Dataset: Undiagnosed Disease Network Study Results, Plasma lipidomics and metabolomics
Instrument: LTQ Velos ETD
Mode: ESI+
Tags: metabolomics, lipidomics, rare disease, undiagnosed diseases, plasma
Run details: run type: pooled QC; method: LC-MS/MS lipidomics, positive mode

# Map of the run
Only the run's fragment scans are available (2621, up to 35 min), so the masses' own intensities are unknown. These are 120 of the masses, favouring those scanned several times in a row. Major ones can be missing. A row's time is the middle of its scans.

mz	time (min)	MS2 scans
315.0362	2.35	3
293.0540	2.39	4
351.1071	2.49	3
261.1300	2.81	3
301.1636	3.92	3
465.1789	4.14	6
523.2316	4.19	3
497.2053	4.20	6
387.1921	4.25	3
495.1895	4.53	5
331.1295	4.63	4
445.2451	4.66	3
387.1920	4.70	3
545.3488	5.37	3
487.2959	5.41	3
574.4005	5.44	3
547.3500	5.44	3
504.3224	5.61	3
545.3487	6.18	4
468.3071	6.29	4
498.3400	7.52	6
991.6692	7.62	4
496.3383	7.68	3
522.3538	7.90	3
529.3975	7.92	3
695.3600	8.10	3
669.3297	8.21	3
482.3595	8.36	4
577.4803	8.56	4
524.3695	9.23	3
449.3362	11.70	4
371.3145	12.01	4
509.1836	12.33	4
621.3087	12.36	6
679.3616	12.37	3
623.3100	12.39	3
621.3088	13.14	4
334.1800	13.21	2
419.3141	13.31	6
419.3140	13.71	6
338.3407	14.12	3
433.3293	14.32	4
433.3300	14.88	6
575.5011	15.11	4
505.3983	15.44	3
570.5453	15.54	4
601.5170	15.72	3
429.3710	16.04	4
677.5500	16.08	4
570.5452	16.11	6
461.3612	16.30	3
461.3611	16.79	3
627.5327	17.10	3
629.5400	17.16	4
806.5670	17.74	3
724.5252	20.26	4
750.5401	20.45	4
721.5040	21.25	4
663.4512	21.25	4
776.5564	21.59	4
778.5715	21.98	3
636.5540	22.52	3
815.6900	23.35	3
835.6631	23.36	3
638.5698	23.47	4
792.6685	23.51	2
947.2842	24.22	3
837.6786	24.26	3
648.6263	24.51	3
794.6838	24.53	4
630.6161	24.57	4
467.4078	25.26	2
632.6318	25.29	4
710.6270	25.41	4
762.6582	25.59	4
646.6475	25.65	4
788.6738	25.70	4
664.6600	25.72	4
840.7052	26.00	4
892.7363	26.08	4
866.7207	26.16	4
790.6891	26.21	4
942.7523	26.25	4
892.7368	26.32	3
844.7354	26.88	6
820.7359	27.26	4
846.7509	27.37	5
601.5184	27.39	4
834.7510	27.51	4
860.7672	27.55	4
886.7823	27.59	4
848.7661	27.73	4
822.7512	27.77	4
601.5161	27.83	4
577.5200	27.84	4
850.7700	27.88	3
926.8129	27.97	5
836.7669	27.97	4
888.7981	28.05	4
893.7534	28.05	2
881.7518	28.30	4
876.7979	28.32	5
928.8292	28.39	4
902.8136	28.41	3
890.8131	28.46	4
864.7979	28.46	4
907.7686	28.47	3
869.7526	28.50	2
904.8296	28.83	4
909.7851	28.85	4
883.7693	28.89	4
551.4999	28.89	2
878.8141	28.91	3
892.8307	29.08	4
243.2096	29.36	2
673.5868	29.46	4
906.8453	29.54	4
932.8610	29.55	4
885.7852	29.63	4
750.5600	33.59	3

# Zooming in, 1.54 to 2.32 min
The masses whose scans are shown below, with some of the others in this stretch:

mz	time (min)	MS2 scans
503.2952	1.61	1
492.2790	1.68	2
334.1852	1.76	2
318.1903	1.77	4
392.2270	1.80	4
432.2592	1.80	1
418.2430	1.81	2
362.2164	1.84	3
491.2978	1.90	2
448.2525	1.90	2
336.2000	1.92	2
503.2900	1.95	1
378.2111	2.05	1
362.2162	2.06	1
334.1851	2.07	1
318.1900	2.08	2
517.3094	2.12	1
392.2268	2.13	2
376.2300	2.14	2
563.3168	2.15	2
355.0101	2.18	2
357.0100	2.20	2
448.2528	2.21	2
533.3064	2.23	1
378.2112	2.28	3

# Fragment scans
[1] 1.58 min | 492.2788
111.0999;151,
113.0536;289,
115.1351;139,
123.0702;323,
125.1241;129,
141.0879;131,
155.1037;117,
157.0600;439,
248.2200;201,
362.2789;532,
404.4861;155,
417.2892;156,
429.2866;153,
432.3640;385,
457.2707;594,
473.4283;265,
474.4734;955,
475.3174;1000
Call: The ion is C23H42NO10+. This scan alone may not settle the call. Much of the strong signal is not assigned to this ion.

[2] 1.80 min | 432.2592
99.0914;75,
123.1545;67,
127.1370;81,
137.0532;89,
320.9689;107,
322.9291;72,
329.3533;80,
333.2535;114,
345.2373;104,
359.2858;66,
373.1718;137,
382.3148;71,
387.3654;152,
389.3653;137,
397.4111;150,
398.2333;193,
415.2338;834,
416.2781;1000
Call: Losses from the precursor: NH3 to 415.2338. Fragments with one fitting formula: 99.0914 C5H11N2+.

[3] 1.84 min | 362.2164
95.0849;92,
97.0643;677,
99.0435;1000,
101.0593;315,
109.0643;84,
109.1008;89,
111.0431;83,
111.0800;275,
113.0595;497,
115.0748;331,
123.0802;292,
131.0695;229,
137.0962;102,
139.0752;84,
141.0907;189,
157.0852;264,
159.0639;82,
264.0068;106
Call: Likely formula C17H28O7 ([M+NH4]+, ion C17H32NO7+). Estimated probability 0.79.
Fragment ions: 159.0639 C7H11O4+ | 157.0852 C8H13O3+ | 141.0907 C8H13O2+ | 139.0752 C8H11O2+ | 137.0962 C9H13O+ | 131.0695 C6H11O3+ | 123.0802 C8H11O+ | 115.0748 C6H11O2+ | 113.0595 C6H9O2+ | 111.0800 C7H11O+ | 111.0431 C6H7O2+ | 109.1008 C8H13+ | 109.0643 C7H9O+ | 101.0593 C5H9O2+ | 99.0435 C5H7O2+ | 97.0643 C6H9O+ | 95.0849 C7H11+

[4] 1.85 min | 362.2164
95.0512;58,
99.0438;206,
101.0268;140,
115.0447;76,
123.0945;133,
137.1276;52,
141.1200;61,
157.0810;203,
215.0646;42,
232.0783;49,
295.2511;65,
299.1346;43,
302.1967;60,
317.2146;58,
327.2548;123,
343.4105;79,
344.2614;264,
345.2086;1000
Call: The ion is C17H32NO7+. This scan alone may not settle the call. Much of the strong signal is not assigned to this ion.

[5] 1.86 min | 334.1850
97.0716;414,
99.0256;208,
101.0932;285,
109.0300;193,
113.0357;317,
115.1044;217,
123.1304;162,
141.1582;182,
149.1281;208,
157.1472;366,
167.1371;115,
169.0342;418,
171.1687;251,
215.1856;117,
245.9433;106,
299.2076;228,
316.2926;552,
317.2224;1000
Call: Fragments with one fitting formula: 149.1281 C6H17N2O2+.

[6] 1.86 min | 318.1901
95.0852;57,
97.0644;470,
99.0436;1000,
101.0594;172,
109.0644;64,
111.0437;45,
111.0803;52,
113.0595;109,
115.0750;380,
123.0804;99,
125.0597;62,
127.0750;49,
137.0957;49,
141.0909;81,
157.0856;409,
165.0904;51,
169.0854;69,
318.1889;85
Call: Likely formula C15H24O6 ([M+NH4]+, ion C15H28NO6+). Estimated probability 0.88.
Fragment ions: 318.1889 C15H28NO6+ precursor | 169.0854 C9H13O3+ | 165.0904 C10H13O2+ | 157.0856 C8H13O3+ | 141.0909 C8H13O2+ | 137.0957 C9H13O+ | 127.0750 C7H11O2+ | 125.0597 C7H9O2+ | 123.0804 C8H11O+ | 115.0750 C6H11O2+ | 113.0595 C6H9O2+ | 111.0803 C7H11O+ | 111.0437 C6H7O2+ | 109.0644 C7H9O+ | 101.0594 C5H9O2+ | 99.0436 C5H7O2+ | 97.0644 C6H9O+ | 95.0852 C7H11+
Candidates for C15H24O6 [M+NH4]+, with the chance of each: CC=COC1C(C2COC(C)(C)O2)OC2OC(C)(C)OC21 0.11 | something else 0.89

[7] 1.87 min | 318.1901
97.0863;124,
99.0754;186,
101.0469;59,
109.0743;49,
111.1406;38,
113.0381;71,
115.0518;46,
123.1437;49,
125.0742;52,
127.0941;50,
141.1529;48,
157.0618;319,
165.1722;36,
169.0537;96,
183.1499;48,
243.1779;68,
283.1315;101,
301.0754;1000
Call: The ion is C15H28NO6+. This scan alone may not settle the call. Much of the strong signal is not assigned to this ion.

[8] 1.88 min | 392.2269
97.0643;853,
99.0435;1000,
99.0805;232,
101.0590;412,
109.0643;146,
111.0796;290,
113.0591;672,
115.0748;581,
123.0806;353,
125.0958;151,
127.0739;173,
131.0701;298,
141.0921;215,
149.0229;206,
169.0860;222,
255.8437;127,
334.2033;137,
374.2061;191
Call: Tentative composition C18H34NO8+. Estimated probability 0.64.
Fragment ions: 169.0860 C9H13O3+ | 149.0229 C8H5O3+ | 131.0701 C6H11O3+ | 125.0958 C8H13O+ | 123.0806 C8H11O+ | 115.0748 C6H11O2+ | 113.0591 C6H9O2+ | 111.0796 C7H11O+ | 109.0643 C7H9O+ | 101.0590 C5H9O2+ | 99.0805 C6H11O+ | 99.0435 C5H7O2+ | 97.0643 C6H9O+

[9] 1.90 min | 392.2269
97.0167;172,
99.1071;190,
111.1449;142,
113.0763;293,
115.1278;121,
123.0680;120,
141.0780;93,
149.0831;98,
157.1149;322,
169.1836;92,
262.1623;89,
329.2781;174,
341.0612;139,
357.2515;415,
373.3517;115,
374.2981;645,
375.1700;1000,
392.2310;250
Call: Tentative composition C19H30N5O4+. This scan alone may not settle the call. Much of the strong signal is not assigned to this ion.

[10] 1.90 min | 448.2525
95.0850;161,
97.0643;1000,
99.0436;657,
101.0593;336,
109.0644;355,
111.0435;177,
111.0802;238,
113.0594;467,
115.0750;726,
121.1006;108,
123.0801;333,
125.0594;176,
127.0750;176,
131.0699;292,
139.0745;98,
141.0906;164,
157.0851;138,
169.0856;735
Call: Tentative composition C21H38NO9+. Estimated probability 0.59.
Fragment ions: 169.0856 C9H13O3+ | 157.0851 C8H13O3+ | 141.0906 C8H13O2+ | 139.0745 C8H11O2+ | 131.0699 C6H11O3+ | 127.0750 C7H11O2+ | 125.0594 C7H9O2+ | 123.0801 C8H11O+ | 121.1006 C9H13+ | 115.0750 C6H11O2+ | 113.0594 C6H9O2+ | 111.0802 C7H11O+ | 111.0435 C6H7O2+ | 109.0644 C7H9O+ | 101.0593 C5H9O2+ | 99.0436 C5H7O2+ | 97.0643 C6H9O+ | 95.0850 C7H11+

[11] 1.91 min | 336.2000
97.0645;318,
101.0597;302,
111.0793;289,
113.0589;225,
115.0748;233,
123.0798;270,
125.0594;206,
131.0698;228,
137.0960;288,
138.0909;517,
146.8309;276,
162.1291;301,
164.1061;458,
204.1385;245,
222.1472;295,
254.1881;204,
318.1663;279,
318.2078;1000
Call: Tentative composition C15H30NO7+. Another ion of the same compound would help confirm this. Estimated probability 0.85.
Fragment ions: 222.1472 C13H20NO2+ | 204.1385 C13H18NO+ | 164.1061 C10H14NO+ | 138.0909 C8H12NO+ | 137.0960 C9H13O+ | 131.0698 C6H11O3+ | 125.0594 C7H9O2+ | 123.0798 C8H11O+ | 115.0748 C6H11O2+ | 113.0589 C6H9O2+ | 111.0793 C7H11O+ | 101.0597 C5H9O2+ | 97.0645 C6H9O+

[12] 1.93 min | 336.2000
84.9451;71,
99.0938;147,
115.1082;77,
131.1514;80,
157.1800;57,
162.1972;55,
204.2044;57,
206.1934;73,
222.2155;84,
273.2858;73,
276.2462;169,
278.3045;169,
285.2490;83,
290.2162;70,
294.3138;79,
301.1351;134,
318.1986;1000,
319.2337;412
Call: Tentative composition C15H30NO7+. Another ion of the same compound would help confirm this. Much of the strong signal is not assigned to this ion.

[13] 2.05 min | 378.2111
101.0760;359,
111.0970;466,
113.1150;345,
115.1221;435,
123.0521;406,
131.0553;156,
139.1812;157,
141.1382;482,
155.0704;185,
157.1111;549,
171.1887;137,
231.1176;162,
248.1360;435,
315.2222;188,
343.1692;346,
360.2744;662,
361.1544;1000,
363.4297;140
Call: Fragments with one fitting formula: 155.0704 C8H11O3+, 141.1382 C8H17N2+, 115.1221 C6H15N2+.

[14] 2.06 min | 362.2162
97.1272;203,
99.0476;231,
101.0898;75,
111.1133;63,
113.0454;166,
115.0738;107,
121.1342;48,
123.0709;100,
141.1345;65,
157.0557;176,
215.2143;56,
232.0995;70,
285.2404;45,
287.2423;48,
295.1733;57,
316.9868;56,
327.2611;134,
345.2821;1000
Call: The ion is C17H32NO7+. This scan alone may not settle the call. Much of the strong signal is not assigned to this ion.

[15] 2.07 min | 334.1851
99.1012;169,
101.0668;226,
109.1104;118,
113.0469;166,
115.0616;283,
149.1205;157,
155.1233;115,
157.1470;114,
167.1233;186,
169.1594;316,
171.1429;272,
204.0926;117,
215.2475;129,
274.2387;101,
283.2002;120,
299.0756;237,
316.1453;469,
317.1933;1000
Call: The ion is C15H28NO7+. This scan alone may not settle the call. Much of the strong signal is not assigned to this ion.

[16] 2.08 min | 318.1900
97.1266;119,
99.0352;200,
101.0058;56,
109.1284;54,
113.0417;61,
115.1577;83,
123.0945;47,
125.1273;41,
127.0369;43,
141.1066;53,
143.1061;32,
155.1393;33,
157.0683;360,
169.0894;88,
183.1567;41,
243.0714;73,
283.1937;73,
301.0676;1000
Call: The ion is C15H28NO6+. This scan alone may not settle the call. Much of the strong signal is not assigned to this ion.

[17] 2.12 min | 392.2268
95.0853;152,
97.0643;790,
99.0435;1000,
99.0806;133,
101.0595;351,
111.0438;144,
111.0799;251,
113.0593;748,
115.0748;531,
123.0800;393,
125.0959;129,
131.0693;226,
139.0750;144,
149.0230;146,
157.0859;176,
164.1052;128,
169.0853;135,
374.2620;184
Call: Tentative composition C18H34NO8+. Estimated probability 0.64.
Fragment ions: 169.0853 C9H13O3+ | 157.0859 C8H13O3+ | 149.0230 C8H5O3+ | 139.0750 C8H11O2+ | 131.0693 C6H11O3+ | 125.0959 C8H13O+ | 123.0800 C8H11O+ | 115.0748 C6H11O2+ | 113.0593 C6H9O2+ | 111.0799 C7H11O+ | 111.0438 C6H7O2+ | 101.0595 C5H9O2+ | 99.0806 C6H11O+ | 99.0435 C5H7O2+ | 97.0643 C6H9O+ | 95.0853 C7H11+

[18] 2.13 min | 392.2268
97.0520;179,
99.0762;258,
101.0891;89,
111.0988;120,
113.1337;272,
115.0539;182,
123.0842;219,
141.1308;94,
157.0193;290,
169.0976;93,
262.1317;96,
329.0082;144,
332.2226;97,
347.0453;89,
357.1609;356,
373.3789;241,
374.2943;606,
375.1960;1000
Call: Tentative composition C18H34NO8+. This scan alone may not settle the call.

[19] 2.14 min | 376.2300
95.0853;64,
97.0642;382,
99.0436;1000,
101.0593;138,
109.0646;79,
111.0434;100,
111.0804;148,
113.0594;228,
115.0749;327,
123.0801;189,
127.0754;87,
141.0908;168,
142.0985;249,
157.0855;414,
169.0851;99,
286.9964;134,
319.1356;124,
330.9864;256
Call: Candidate ion formulas, none certain: C16H35NNaO7+ 0.71. Top candidate: [M+Na]+ of C16H35NO7. If C16H35NNaO7+: peaks explained: 169.0851 C9H13O3+, 157.0855 C8H13O3+, 141.0908 C8H13O2+, 127.0754 C7H11O2+, 123.0801 C8H11O+, 115.0749 C6H11O2+, 113.0594 C6H9O2+, 111.0804 C7H11O+, 111.0434 C6H7O2+, 109.0646 C7H9O+, 101.0593 C5H9O2+, 99.0436 C5H7O2+, 97.0642 C6H9O+, 95.0853 C7H11+.

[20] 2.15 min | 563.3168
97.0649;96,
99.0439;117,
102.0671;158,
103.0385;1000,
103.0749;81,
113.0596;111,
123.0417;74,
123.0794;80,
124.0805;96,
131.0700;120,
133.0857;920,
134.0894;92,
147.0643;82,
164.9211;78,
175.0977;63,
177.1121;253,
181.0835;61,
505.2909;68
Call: Fragments with one fitting formula: 133.0857 C6H13O3+, 131.0700 C6H11O3+, 113.0596 C6H9O2+, 103.0749 C5H11O2+, 103.0385 C4H7O3+, 99.0439 C5H7O2+, 97.0649 C6H9O+. Often a marker: 133.0857 (polyethylene glycol unit); isomers are possible.

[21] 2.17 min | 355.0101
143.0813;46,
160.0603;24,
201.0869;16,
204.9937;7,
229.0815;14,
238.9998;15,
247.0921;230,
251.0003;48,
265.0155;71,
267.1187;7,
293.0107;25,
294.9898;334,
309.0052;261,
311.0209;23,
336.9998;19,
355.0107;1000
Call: Losses from the precursor: CH2O2 to 309.0052, C2H4O2 to 294.9898. Fragments with one fitting formula: 143.0813 C6H11N2O2+.

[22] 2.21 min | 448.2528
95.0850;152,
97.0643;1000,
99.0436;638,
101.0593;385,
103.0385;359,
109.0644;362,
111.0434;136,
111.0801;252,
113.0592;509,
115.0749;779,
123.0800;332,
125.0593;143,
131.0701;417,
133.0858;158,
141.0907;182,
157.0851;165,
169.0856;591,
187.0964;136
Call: Tentative composition C21H38NO9+. Estimated probability 0.59.
Fragment ions: 187.0964 C9H15O4+ | 169.0856 C9H13O3+ | 157.0851 C8H13O3+ | 141.0907 C8H13O2+ | 133.0858 C6H13O3+ | 131.0701 C6H11O3+ | 125.0593 C7H9O2+ | 123.0800 C8H11O+ | 115.0749 C6H11O2+ | 113.0592 C6H9O2+ | 111.0801 C7H11O+ | 111.0434 C6H7O2+ | 109.0644 C7H9O+ | 103.0385 C4H7O3+ | 101.0593 C5H9O2+ | 99.0436 C5H7O2+ | 97.0643 C6H9O+ | 95.0850 C7H11+

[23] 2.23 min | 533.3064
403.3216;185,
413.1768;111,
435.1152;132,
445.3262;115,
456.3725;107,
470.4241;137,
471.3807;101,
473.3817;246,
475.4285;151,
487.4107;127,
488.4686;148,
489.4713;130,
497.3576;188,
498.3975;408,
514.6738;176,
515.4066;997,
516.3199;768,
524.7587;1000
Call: Tentative composition C30H45O8+. This scan alone may not settle the call. Much of the strong signal is not assigned to this ion.

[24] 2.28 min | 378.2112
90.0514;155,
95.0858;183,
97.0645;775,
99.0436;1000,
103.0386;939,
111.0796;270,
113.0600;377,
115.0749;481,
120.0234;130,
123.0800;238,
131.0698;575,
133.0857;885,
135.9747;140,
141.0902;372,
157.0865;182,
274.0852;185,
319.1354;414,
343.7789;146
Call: Tentative composition C17H32NO8+. This spectrum alone may not be enough to confirm it. Estimated probability 0.59.
Fragment ions: 141.0902 C8H13O2+ | 133.0857 C6H13O3+ | 131.0698 C6H11O3+ | 123.0800 C8H11O+ | 115.0749 C6H11O2+ | 113.0600 C6H9O2+ | 111.0796 C7H11O+ | 103.0386 C4H7O3+ | 99.0436 C5H7O2+ | 97.0645 C6H9O+ | 95.0858 C7H11+

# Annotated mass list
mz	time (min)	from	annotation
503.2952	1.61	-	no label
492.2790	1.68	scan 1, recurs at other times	probably C23H42NO10+ (the spectrum may be mixed) (perhaps background, or a peak's tail)
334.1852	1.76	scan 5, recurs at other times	no label (perhaps background, or a peak's tail)
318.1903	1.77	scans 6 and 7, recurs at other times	probably C15H24O6 [M+NH4]+ (perhaps background, or a peak's tail)
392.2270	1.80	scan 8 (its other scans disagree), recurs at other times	tentatively C18H34NO8+ (perhaps background, or a peak's tail)
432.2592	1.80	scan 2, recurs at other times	no label (perhaps background, or a peak's tail)
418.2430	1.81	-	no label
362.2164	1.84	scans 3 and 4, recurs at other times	probably C17H28O7 [M+NH4]+ (perhaps background, or a peak's tail)
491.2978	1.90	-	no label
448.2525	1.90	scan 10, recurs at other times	tentatively C21H38NO9+ (perhaps background, or a peak's tail)
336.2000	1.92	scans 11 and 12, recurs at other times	tentatively C15H30NO7+ (perhaps background, or a peak's tail)
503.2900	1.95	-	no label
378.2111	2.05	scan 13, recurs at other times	no label (perhaps background, or a peak's tail)
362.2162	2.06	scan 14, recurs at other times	probably C17H32NO7+ (the spectrum may be mixed) (perhaps background, or a peak's tail)
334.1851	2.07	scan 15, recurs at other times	probably C15H28NO7+ (the spectrum may be mixed) (perhaps background, or a peak's tail)
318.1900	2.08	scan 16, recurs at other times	probably C15H28NO6+ (the spectrum may be mixed) (perhaps background, or a peak's tail)
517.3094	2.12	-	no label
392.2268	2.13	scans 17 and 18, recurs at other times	tentatively C18H34NO8+ (perhaps background, or a peak's tail)
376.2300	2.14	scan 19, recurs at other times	no label (perhaps background, or a peak's tail)
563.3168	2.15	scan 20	no label
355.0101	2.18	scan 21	no label
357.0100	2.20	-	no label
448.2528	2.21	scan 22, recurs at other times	tentatively C21H38NO9+ (perhaps background, or a peak's tail)
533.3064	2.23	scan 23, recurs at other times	tentatively C30H45O8+ (the spectrum may be mixed) (perhaps background, or a peak's tail)
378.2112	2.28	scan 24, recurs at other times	tentatively C17H32NO8+ (perhaps background, or a peak's tail)